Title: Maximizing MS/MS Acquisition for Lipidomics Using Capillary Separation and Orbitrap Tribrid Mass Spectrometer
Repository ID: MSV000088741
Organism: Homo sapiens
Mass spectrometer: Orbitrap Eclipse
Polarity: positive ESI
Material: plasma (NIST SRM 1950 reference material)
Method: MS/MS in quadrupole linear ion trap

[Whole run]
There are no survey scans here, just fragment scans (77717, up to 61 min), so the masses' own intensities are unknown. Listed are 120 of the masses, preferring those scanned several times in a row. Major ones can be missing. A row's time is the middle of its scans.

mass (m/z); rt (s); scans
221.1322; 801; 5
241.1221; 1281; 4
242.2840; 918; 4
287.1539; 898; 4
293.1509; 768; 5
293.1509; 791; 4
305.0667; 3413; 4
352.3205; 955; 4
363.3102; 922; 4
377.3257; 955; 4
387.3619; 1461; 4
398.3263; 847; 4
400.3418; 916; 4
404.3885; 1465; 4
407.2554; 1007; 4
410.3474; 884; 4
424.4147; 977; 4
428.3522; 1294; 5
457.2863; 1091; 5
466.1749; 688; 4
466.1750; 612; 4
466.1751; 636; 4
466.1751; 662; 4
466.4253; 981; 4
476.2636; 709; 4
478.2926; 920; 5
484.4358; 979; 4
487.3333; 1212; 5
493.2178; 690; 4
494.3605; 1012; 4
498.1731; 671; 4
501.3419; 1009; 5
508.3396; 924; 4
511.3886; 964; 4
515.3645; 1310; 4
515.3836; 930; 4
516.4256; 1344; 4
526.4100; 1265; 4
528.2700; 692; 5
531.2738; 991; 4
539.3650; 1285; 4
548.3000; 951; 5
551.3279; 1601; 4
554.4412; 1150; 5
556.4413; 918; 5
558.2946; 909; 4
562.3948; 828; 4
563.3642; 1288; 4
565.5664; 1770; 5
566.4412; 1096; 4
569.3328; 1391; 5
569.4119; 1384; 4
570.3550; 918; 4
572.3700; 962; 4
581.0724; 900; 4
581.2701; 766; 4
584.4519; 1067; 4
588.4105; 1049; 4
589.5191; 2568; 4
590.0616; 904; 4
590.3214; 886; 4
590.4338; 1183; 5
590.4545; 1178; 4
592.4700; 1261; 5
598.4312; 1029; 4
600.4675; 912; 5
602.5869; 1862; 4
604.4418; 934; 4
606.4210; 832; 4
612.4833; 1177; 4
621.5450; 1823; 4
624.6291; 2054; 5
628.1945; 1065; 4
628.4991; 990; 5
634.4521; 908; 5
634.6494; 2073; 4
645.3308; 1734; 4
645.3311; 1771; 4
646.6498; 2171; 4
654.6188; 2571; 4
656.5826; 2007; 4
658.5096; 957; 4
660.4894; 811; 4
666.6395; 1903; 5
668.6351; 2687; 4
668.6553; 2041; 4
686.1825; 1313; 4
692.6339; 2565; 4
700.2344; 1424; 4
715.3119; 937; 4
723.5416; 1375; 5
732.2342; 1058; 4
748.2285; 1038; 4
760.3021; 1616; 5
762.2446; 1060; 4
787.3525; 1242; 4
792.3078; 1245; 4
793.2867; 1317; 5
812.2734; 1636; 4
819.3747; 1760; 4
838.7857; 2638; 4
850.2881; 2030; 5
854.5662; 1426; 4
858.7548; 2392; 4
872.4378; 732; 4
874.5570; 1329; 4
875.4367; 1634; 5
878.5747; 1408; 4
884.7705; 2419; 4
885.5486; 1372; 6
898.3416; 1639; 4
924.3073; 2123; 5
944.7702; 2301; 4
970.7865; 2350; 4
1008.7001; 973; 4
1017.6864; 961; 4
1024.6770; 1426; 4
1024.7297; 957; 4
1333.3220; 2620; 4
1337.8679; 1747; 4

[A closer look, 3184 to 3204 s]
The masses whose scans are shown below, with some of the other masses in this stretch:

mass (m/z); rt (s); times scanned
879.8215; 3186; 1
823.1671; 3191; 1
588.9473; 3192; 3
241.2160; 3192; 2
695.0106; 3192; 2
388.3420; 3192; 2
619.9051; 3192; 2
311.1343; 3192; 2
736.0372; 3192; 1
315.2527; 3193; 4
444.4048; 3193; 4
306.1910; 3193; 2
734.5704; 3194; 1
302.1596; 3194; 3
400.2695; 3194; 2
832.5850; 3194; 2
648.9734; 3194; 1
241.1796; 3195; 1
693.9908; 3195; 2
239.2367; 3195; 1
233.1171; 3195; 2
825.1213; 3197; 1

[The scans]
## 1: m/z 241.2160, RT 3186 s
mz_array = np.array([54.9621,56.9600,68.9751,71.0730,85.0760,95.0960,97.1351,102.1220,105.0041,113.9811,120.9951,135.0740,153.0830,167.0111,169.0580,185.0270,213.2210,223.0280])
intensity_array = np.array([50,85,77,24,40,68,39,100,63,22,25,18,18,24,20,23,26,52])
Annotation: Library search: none. No formula scored well. Mass differences fit CO to 213.2210.

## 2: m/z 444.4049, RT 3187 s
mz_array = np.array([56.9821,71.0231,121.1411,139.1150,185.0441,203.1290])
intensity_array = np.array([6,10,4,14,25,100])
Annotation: Best ion formula, uncertain: C26H54NO4+.

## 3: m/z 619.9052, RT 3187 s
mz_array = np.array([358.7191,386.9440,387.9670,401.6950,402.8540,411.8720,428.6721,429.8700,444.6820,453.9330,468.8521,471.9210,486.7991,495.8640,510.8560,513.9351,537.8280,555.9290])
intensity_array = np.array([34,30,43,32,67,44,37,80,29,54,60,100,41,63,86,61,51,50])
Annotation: Likely inorganic or metal-containing ion. (p = 0.65)

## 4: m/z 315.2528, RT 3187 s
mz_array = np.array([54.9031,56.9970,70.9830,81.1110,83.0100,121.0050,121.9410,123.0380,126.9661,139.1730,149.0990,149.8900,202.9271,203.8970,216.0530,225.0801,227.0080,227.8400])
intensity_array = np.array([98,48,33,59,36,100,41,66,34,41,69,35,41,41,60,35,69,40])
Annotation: Best ion formula, uncertain: C18H35O4+. Much of the strong signal is not assigned to this ion.

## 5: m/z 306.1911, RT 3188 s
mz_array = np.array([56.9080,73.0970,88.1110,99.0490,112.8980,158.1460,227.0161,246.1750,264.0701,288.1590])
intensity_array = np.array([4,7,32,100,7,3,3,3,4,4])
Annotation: Best ion formula, uncertain: C14H28NO6+. This scan alone may not settle the call. Much of the strong signal is not assigned to this ion.

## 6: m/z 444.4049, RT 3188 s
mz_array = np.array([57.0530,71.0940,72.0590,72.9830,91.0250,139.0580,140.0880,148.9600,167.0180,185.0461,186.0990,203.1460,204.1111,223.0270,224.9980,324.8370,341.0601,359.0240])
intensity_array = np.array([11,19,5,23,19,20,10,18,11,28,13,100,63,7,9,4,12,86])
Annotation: Best ion formula, uncertain: C26H54NO4+. Much of the strong signal is not assigned to this ion.

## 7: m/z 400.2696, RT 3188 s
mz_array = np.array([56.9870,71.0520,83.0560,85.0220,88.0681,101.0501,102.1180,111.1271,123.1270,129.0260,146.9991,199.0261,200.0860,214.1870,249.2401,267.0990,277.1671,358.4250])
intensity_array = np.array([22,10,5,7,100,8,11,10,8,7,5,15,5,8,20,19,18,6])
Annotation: Best ion formula, uncertain: C21H38NO6+. This scan alone may not settle the call. Much of the strong signal is not assigned to this ion.

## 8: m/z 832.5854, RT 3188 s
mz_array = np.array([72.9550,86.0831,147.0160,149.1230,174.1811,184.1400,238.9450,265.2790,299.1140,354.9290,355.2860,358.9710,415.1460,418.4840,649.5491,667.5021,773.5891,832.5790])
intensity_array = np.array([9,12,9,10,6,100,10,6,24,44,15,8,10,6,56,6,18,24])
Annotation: Best ion formula, uncertain: C48H83NO8P+. This scan alone may not settle the call.

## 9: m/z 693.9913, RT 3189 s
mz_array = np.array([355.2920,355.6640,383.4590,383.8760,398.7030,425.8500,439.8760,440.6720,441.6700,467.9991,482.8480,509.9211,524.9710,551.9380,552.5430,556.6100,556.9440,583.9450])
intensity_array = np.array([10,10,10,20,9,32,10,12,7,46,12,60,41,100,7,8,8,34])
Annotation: Likely inorganic or metal-containing ion. (p = 0.65)

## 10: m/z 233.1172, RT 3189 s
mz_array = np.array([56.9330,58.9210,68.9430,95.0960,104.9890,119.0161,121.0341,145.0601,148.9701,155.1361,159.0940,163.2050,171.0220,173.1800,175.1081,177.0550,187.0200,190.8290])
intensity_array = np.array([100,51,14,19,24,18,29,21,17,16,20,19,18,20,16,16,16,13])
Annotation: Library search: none. No formula scored well. Mass differences fit C4H8 to 177.0550.

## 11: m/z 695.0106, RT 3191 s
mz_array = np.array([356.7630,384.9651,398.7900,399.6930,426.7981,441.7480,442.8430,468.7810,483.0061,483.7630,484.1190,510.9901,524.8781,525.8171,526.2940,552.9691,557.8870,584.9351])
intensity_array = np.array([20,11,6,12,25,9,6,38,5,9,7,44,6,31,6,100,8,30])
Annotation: Likely inorganic or metal-containing ion. (p = 0.65)

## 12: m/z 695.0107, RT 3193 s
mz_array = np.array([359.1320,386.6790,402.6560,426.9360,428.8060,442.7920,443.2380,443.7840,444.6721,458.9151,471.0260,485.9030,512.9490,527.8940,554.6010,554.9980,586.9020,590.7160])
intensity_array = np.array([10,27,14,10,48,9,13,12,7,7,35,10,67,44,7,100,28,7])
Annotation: Likely inorganic or metal-containing ion. (p = 0.65)

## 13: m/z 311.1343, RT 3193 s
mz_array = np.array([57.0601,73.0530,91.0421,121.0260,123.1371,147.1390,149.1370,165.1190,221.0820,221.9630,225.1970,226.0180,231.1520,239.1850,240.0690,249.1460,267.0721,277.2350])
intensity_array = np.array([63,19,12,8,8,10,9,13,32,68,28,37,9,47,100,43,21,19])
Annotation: Likely siloxane background ion. This scan alone may not settle the call. (p = 0.93)

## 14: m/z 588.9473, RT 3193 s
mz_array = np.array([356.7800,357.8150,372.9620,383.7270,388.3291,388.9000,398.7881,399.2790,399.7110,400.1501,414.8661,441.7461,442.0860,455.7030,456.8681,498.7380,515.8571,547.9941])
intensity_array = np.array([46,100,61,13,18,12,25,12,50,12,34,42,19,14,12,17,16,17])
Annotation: Likely inorganic or metal-containing ion. (p = 0.65)

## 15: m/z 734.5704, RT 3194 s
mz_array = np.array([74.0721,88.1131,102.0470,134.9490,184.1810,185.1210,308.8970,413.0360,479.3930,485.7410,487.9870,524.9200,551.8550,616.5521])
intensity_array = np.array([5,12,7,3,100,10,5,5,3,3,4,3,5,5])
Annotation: Best ion formula, uncertain: C40H81NO8P+. (p = 0.85) Class: Glycerophospholipids.

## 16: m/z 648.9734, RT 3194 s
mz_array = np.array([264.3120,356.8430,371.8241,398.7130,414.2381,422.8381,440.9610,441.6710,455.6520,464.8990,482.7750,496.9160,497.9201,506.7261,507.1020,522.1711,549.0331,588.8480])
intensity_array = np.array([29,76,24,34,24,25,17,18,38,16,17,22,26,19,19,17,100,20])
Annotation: Likely inorganic or metal-containing ion. (p = 0.65)

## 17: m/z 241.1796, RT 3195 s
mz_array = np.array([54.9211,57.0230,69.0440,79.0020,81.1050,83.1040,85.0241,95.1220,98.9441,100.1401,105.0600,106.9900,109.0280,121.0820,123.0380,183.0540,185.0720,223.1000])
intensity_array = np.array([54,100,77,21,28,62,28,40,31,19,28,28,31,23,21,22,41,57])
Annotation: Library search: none. No formula scored well. Mass differences fit C6H10O4 to 95.1220.

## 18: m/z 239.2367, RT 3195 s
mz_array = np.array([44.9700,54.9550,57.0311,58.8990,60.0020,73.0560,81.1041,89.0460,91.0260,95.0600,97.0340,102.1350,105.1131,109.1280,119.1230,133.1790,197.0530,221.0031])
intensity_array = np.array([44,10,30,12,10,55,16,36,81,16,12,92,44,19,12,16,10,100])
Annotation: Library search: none. No formula scored well.

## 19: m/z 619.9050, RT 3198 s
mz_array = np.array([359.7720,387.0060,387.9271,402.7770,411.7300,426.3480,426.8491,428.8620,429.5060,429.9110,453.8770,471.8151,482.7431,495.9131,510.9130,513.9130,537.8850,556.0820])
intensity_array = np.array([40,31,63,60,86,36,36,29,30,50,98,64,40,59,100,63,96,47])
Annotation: Likely inorganic or metal-containing ion. (p = 0.65)

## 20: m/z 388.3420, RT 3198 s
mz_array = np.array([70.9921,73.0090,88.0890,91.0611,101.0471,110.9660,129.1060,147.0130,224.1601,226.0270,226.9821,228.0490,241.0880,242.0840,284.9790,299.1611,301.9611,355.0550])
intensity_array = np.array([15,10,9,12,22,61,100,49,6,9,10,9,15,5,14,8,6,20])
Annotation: Best ion formula, uncertain: C22H46NO4+. This scan alone may not settle the call. Much of the strong signal is not assigned to this ion.

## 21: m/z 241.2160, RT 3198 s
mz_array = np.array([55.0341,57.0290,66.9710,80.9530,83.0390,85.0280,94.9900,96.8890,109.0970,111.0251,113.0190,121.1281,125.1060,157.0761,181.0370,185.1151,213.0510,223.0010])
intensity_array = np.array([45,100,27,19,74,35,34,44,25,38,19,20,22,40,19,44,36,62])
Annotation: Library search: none. No formula scored well.

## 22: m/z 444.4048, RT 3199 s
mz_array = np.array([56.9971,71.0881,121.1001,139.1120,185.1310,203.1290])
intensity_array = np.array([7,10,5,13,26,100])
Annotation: Ion formula C26H54NO4+; adduct and structure open. This scan alone may not settle the call.

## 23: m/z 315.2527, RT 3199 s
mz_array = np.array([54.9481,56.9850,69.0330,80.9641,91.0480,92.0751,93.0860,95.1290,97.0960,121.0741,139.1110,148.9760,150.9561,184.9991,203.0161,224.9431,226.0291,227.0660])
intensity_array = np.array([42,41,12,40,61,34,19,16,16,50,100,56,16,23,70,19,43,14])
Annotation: Best ion formula, uncertain: C18H35O4+. Much of the strong signal is not assigned to this ion.

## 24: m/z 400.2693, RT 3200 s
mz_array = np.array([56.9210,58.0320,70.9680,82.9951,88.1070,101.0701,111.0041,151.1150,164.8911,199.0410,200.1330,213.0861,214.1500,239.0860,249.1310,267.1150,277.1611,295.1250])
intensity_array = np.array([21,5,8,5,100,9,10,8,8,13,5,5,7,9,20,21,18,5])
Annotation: Best ion formula, uncertain: C21H38NO6+. This scan alone may not settle the call. Much of the strong signal is not assigned to this ion.

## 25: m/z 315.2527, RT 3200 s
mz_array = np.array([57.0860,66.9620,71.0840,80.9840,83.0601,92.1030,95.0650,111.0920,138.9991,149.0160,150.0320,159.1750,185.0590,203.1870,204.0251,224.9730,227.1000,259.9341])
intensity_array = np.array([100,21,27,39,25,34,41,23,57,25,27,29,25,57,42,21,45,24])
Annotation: Best ion formula, uncertain: C18H35O4+. This scan alone may not settle the call. Much of the strong signal is not assigned to this ion.

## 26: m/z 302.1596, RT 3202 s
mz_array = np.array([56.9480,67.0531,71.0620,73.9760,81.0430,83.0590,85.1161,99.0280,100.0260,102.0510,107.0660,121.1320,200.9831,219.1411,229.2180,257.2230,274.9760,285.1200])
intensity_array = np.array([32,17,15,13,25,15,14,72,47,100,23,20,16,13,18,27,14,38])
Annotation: Best ion formula, uncertain: C14H24NO6+. This scan alone may not settle the call. Much of the strong signal is not assigned to this ion.

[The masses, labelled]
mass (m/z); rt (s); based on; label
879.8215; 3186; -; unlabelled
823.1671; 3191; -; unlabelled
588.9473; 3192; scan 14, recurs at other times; probably an inorganic or metal-containing ion (perhaps background, or a peak's tail)
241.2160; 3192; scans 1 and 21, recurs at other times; unlabelled (perhaps background, or a peak's tail)
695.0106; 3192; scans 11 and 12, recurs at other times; probably an inorganic or metal-containing ion (perhaps background, or a peak's tail)
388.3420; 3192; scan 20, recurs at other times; tentatively C22H46NO4+ (the spectrum may be mixed) (perhaps background, or a peak's tail)
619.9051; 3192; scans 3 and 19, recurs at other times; probably an inorganic or metal-containing ion (perhaps background, or a peak's tail)
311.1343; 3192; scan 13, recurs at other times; probably a siloxane background ion (perhaps background, or a peak's tail)
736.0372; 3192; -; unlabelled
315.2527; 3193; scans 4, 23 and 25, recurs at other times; tentatively C18H35O4+ (the spectrum may be mixed) (perhaps background, or a peak's tail)
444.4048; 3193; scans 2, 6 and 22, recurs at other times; tentatively C26H54NO4+ (perhaps background, or a peak's tail)
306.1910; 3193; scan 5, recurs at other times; tentatively C14H28NO6+ (the spectrum may be mixed) (perhaps background, or a peak's tail)
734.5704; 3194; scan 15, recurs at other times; tentatively C40H81NO8P+ (perhaps background, or a peak's tail)
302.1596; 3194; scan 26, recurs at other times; tentatively C14H24NO6+ (the spectrum may be mixed) (perhaps background, or a peak's tail)
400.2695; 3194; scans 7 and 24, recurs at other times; tentatively C21H38NO6+ (the spectrum may be mixed) (perhaps background, or a peak's tail)
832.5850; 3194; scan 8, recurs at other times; tentatively C48H83NO8P+ (perhaps background, or a peak's tail)
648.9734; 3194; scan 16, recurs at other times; probably an inorganic or metal-containing ion (perhaps background, or a peak's tail)
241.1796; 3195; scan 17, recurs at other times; unlabelled (perhaps background, or a peak's tail)
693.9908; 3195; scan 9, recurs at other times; probably an inorganic or metal-containing ion (perhaps background, or a peak's tail)
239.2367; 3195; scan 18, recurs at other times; unlabelled (perhaps background, or a peak's tail)
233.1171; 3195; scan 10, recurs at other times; unlabelled (perhaps background, or a peak's tail)
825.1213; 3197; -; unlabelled